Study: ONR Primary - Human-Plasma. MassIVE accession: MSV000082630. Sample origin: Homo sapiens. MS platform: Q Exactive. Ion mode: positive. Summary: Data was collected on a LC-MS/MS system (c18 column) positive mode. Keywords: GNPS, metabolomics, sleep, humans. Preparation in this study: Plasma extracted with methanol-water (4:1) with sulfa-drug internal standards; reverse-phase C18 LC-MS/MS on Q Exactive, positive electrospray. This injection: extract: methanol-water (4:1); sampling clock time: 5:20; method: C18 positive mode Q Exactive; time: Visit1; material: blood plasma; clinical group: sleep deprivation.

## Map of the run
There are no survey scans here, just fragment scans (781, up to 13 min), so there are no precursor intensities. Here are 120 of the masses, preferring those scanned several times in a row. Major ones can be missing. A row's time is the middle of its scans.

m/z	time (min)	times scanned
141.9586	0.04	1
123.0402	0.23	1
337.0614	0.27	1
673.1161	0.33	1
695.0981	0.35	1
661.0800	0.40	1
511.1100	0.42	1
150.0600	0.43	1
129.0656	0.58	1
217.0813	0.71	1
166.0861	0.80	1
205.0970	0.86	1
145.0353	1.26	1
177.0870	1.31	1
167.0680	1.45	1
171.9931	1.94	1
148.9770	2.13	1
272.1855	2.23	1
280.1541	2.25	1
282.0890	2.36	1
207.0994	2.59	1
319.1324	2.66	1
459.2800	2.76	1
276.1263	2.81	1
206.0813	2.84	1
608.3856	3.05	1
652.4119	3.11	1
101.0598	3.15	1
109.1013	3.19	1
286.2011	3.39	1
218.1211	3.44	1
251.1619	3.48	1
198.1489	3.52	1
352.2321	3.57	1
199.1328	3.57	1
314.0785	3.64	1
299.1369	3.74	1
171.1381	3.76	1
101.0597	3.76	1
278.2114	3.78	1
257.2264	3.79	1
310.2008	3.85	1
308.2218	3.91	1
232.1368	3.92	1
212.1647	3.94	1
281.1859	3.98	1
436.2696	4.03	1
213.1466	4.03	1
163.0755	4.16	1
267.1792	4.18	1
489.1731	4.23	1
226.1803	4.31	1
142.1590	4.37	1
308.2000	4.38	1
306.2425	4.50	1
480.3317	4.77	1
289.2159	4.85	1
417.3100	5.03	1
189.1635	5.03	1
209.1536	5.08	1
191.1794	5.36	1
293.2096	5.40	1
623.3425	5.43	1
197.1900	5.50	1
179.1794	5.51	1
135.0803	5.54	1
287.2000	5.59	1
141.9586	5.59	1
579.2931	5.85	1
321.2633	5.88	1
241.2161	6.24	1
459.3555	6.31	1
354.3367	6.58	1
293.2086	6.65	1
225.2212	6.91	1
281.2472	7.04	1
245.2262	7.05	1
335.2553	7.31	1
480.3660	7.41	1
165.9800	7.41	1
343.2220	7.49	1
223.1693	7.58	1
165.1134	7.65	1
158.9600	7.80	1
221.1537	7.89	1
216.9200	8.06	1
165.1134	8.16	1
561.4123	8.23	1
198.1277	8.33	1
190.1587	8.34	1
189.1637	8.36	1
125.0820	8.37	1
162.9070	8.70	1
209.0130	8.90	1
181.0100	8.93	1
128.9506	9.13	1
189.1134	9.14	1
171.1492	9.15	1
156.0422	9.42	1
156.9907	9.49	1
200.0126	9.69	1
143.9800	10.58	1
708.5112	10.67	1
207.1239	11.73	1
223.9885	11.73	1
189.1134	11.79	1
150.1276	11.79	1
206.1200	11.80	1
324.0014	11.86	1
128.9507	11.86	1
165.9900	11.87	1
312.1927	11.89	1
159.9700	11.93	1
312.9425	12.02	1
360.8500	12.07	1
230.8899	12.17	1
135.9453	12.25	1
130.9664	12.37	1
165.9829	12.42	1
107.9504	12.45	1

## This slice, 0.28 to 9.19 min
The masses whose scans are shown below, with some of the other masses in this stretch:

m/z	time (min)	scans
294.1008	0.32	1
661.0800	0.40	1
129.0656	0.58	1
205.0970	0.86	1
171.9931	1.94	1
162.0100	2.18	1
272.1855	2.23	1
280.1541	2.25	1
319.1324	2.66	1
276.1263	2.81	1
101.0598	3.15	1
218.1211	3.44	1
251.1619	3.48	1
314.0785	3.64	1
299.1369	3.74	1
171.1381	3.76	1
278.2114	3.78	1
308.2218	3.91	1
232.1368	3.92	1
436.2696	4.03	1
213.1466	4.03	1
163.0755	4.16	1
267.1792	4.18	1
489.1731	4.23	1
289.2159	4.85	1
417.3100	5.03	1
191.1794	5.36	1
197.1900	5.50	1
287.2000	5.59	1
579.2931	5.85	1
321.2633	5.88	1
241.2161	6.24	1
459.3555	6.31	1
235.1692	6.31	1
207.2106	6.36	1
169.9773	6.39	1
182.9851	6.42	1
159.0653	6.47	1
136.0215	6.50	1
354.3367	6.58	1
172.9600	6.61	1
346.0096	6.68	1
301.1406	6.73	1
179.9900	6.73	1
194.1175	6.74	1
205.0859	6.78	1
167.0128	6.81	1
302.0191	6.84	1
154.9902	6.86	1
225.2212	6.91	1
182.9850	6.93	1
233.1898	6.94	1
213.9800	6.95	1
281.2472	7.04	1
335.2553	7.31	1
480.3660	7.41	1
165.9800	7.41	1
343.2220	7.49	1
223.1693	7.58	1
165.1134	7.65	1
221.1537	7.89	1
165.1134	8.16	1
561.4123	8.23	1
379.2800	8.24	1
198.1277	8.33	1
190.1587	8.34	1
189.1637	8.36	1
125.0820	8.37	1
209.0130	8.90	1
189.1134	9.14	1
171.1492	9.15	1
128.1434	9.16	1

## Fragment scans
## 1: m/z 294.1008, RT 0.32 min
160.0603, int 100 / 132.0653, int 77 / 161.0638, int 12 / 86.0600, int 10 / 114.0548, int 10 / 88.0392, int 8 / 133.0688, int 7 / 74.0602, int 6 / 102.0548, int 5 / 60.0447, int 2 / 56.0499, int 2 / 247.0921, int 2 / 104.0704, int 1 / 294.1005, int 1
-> Likely EDTA, O=C(O)CN(CCN(CC(=O)O)CC(=O)O)CC(=O)O (C10H16N2O8, [M+H]+). Likely class: Carboxylic acids and derivatives. What was isolated is the M+1 isotope of that ion.

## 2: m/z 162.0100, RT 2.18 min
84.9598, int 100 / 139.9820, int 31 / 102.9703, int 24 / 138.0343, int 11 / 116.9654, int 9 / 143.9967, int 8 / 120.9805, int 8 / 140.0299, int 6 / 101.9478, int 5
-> Reads as inorganic or metal-containing ion.

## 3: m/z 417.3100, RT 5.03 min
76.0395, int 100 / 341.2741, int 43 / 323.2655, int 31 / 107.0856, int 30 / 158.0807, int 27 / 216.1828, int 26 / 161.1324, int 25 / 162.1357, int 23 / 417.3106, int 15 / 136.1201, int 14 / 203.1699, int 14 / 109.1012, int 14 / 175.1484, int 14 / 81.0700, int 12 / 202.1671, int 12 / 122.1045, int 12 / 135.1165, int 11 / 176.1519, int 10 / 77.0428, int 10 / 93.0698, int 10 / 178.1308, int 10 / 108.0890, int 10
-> Small ions: 161.1324 C12H17+, 158.0807 C7H12NO3+, 135.1165 C10H15+, 109.1012 C8H13+, 107.0856 C8H11+, 93.0698 C7H9+, 81.0700 C6H9+, 76.0395 C2H6NO2+.

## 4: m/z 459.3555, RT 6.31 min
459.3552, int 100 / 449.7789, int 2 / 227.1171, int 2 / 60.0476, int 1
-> Ion formula probably C26H48N2NaO3+. Another ion of the same compound would help confirm this.

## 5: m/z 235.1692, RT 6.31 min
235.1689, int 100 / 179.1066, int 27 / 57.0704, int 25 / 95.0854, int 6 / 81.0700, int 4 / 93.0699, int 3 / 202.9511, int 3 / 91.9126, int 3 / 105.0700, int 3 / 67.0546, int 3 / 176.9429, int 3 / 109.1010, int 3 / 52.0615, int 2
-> Likely 3,5-Ditert-butyl-4-hydroxybenzaldehyde, CC(C)(C)c1cc(C=O)cc(C(C)(C)C)c1O (C15H22O2, [M+H]+).
Possible structures for C15H22O2 [M+H]+ (probability):
3,5-Ditert-butyl-4-hydroxybenzaldehyde, CC(C)(C)c1cc(C=O)cc(C(C)(C)C)c1O 0.79
3,5-Di-tert-butylsalicylaldehyde, CC(C)(C)c1cc(C=O)c(O)c(C(C)(C)C)c1 0.09
something else 0.12
Peaks:
235.1689: precursor
179.1066: C11H15O2+ loss of C4H8
109.1010: C8H13+ loss of C7H10O2
105.0700: C8H9+ loss of C7H14O2
95.0854: C7H11+ loss of C8H12O2
93.0699: C7H9+ loss of C8H14O2
81.0700: C6H9+ loss of C9H14O2
67.0546: C5H7+ loss of C10H16O2
57.0704: C4H9+ loss of C11H14O2

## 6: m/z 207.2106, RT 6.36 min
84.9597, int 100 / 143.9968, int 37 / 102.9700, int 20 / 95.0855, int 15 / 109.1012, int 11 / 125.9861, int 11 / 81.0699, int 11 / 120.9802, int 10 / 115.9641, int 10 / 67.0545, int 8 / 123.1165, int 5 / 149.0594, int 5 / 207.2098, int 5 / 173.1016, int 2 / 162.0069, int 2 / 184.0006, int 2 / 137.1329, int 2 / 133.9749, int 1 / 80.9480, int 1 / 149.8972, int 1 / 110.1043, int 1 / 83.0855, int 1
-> The ion is C15H27+. Another ion of the same compound would help confirm this. Some main peaks are unassigned, so the spectrum may be mixed.

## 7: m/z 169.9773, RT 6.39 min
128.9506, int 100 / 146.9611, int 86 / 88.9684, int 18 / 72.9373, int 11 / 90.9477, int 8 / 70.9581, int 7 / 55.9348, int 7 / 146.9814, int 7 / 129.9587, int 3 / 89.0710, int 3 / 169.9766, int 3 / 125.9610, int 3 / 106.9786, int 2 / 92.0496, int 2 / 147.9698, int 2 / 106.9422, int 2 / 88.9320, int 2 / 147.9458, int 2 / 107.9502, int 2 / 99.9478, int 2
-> Reads as inorganic or metal-containing ion.

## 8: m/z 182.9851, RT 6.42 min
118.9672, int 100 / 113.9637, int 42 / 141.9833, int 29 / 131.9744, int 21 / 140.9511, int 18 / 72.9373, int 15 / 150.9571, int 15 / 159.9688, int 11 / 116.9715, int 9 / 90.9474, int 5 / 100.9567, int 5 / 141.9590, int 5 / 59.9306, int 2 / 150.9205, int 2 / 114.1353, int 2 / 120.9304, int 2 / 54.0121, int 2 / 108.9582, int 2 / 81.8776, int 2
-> Reads as inorganic or metal-containing ion.

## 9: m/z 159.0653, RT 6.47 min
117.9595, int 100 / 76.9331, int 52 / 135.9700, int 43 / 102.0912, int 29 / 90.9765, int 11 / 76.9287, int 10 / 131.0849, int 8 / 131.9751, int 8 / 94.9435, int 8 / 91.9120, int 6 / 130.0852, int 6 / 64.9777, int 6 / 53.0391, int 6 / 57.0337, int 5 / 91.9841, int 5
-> Reads as inorganic or metal-containing ion.

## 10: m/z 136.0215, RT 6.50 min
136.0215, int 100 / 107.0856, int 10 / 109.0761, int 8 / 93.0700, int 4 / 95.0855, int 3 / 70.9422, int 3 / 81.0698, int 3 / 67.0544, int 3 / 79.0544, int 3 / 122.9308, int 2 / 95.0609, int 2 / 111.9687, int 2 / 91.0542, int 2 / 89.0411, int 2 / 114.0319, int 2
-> Ion formula probably C7H6NS+.

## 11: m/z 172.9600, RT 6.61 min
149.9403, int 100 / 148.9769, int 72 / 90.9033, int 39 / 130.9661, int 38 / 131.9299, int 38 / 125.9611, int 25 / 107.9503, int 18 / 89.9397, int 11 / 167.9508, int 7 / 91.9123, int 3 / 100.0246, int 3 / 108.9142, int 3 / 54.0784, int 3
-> Reads as inorganic or metal-containing ion.

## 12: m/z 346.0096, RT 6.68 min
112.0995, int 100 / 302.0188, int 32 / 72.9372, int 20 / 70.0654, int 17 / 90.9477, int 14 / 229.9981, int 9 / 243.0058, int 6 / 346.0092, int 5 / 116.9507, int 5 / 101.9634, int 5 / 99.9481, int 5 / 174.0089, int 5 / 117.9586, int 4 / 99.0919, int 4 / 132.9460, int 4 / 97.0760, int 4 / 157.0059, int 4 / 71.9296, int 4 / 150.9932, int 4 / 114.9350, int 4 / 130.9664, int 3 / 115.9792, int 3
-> Likely iron adduct ion: FeC10H14N2O8+.

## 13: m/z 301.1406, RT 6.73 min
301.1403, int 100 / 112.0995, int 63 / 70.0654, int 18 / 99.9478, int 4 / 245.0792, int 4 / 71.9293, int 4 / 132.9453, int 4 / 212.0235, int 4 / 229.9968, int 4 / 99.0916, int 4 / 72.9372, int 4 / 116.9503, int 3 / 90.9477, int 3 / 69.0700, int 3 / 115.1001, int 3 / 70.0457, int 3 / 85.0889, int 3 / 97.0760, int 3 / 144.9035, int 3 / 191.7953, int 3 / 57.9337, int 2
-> Candidate ion formulas, none certain: C14H17N6O2+ 0.17. Small ions: 99.0916 C5H11N2+, 70.0654 C4H8N+. Often a marker: 70.0654 (proline immonium); isomers are possible.

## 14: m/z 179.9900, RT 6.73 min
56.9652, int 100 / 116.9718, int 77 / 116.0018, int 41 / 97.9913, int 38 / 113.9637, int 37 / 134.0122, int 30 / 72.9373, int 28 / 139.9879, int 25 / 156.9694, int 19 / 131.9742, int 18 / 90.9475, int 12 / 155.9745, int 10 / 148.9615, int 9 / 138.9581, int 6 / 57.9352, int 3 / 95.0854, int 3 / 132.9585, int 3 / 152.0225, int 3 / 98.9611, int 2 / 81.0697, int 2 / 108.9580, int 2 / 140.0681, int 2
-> Reads as inorganic or metal-containing ion.

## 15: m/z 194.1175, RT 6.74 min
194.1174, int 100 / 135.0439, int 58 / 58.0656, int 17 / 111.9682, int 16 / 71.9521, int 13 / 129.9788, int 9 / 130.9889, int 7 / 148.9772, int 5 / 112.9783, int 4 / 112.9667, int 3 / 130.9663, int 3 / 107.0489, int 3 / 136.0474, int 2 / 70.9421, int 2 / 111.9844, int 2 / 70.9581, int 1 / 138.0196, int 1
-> Ion C11H16NO2+, likely [M]+ of C11H16NO2; structure open.
Possible structures for C11H16NO2 [M]+ (probability):
(4-carboxyphenyl)methyl-trimethylazanium, C[N+](C)(C)Cc1ccc(C(=O)O)cc1 0.48
(3-carboxyphenyl)methyl-trimethylazanium, C[N+](C)(C)Cc1cccc(C(=O)O)c1 0.03
something else 0.49
Peaks:
194.1174: precursor
135.0439: C8H7O2+ loss of C3H9N
107.0489: C7H7O+ loss of C4H9NO
58.0656: C3H8N+ loss of C8H8O2

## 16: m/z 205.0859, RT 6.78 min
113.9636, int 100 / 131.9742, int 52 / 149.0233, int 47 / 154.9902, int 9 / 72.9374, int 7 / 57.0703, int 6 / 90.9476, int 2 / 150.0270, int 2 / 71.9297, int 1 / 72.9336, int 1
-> The ion is C12H13O3+. A better scan would help confirm this. Some main peaks are unassigned, so the spectrum may be mixed.

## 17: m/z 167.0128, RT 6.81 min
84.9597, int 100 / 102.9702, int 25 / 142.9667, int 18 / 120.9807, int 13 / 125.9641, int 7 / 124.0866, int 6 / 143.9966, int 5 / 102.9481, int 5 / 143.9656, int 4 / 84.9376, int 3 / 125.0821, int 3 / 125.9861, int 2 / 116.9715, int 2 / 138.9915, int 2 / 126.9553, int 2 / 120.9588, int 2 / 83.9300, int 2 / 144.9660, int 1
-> Reads as inorganic or metal-containing ion.

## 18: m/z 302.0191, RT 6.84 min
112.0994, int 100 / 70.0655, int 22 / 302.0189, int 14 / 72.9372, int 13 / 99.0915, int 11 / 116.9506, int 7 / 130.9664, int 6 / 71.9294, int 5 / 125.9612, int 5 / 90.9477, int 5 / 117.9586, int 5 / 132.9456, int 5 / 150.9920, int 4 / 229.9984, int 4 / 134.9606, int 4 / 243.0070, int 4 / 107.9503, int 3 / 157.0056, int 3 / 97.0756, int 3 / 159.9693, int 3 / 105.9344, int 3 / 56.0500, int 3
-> Small ions: 99.0915 C5H11N2+, 70.0655 C4H8N+. Often a marker: 70.0655 (proline immonium); isomers are possible.

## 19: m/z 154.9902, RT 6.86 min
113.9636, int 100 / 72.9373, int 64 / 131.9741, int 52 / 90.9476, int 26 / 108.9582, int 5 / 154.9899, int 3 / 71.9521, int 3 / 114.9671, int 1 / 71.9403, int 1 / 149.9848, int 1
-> Reads as inorganic or metal-containing ion.

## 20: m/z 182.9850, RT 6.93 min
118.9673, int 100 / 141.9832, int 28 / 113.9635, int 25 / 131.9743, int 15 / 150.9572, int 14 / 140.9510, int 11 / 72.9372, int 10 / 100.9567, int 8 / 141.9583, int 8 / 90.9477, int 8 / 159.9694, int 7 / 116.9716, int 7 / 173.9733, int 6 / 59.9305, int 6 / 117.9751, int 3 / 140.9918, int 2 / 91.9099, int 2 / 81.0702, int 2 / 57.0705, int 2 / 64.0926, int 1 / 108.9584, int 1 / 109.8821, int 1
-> Reads as inorganic or metal-containing ion.

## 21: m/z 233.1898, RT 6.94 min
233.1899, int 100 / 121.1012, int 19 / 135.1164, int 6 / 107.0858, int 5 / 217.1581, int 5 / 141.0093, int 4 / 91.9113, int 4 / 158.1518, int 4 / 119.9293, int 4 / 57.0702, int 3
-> Ion C16H25O+, likely [M+H]+ of C16H24O; structure open.
Possible structures for C16H24O [M+H]+ (probability):
1-(2,6,6-Trimethyl-2-cyclohexen-1-yl)-1,6-heptadien-3-one, C=CCCC(=O)C=CC1C(C)=CCCC1(C)C 0.46
CC1=CC(=CC(=O)C2CCCC2)CC(C)(C)C1 0.07
1-(2,6,6-trimethylcyclohex-2-en-1-yl)hepta-1,4-dien-3-one, CCC=CC(=O)C=CC1C(C)=CCCC1(C)C 0.06
something else 0.41
Peaks:
233.1899: precursor
217.1581: C15H21O+ loss of CH4
135.1164: C10H15+ loss of C6H10O
121.1012: C9H13+ loss of C7H12O
107.0858: C8H11+ loss of C8H14O
57.0702: C4H9+ loss of C12H16O

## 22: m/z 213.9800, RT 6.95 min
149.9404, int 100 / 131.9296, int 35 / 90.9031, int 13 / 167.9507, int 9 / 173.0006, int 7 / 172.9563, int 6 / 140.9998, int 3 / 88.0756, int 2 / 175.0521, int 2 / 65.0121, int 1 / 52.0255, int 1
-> Reads as inorganic or metal-containing ion.

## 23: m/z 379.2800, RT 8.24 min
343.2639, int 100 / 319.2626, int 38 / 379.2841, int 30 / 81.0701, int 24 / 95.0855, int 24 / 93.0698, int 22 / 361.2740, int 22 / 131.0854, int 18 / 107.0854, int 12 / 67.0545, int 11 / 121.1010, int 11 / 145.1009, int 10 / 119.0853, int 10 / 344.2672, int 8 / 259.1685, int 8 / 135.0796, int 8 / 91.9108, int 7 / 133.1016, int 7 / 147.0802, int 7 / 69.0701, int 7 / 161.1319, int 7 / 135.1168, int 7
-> Small ions: 161.1319 C12H17+, 145.1009 C11H13+, 135.1168 C10H15+, 133.1016 C10H13+, 131.0854 C10H11+, 121.1010 C9H13+, 119.0853 C9H11+, 107.0854 C8H11+, 95.0855 C7H11+, 93.0698 C7H9+, 81.0701 C6H9+, 69.0701 C5H9+, 67.0545 C5H7+.

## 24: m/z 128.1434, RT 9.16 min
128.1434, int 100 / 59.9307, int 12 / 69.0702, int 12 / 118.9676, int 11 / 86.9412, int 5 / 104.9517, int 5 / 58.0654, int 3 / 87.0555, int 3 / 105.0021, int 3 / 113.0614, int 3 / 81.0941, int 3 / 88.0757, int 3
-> The ion is C8H18N+.

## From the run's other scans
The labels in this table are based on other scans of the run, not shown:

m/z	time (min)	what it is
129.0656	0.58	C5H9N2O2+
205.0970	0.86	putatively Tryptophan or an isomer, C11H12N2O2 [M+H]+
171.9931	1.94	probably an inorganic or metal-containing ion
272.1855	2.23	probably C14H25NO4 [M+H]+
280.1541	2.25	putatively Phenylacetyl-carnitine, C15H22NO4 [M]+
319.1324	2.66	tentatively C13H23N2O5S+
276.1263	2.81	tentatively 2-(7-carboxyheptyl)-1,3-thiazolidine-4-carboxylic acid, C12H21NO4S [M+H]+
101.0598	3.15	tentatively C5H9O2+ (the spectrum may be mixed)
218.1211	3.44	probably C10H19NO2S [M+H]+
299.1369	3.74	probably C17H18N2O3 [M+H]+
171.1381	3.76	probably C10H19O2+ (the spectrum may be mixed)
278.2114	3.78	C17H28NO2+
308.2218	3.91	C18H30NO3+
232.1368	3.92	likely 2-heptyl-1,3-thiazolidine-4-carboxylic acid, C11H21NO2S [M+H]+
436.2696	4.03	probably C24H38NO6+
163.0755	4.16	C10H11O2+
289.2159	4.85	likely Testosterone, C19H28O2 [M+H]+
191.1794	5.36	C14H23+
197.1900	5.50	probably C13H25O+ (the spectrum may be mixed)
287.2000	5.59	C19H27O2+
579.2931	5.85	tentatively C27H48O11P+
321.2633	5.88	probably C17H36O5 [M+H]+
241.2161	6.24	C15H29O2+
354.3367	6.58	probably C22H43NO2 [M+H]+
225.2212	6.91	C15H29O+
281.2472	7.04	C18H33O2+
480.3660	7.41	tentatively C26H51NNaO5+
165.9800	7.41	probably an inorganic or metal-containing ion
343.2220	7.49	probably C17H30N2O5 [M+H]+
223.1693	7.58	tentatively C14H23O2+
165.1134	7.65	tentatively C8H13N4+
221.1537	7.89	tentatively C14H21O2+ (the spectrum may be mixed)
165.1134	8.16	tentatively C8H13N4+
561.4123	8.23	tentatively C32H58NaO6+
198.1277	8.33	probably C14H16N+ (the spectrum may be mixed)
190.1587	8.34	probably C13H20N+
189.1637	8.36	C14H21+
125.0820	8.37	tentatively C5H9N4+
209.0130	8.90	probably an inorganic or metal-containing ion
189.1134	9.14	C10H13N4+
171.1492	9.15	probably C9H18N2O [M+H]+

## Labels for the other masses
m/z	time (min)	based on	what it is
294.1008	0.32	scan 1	perhaps an isotope peak of C10H17N2O8+
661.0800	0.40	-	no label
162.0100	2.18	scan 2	probably an inorganic or metal-containing ion
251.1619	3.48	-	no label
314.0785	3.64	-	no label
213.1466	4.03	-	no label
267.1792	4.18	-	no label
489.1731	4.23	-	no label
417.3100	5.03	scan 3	no label
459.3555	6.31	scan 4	tentatively C26H48N2NaO3+
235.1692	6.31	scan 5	likely 3,5-Ditert-butyl-4-hydroxybenzaldehyde, C15H22O2 [M+H]+, usually a lab contaminant
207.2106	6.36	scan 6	probably C15H27+ (the spectrum may be mixed)
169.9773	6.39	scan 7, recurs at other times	probably an inorganic or metal-containing ion (perhaps background, or a peak's tail)
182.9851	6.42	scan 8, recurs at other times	probably an inorganic or metal-containing ion (perhaps background, or a peak's tail)
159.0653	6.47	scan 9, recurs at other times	probably an inorganic or metal-containing ion (perhaps background, or a peak's tail)
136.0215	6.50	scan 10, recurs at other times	tentatively C7H6NS+ (perhaps background, or a peak's tail)
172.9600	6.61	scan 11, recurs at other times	probably an inorganic or metal-containing ion (perhaps background, or a peak's tail)
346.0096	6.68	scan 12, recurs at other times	probably an iron adduct ion (perhaps background, or a peak's tail)
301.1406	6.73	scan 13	no label
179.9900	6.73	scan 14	probably an inorganic or metal-containing ion
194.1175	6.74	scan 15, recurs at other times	probably C11H16NO2 [M]+ (perhaps background, or a peak's tail)
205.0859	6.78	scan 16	probably C12H13O3+ (the spectrum may be mixed)
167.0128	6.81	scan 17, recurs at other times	probably an inorganic or metal-containing ion (perhaps background, or a peak's tail)
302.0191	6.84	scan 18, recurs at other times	no label (perhaps background, or a peak's tail)
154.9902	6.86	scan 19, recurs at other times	probably an inorganic or metal-containing ion (perhaps background, or a peak's tail)
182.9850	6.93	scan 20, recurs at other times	probably an inorganic or metal-containing ion (perhaps background, or a peak's tail)
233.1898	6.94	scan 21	probably C16H24O [M+H]+
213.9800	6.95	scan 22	probably an inorganic or metal-containing ion
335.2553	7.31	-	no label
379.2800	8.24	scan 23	no label
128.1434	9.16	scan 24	probably C8H18N+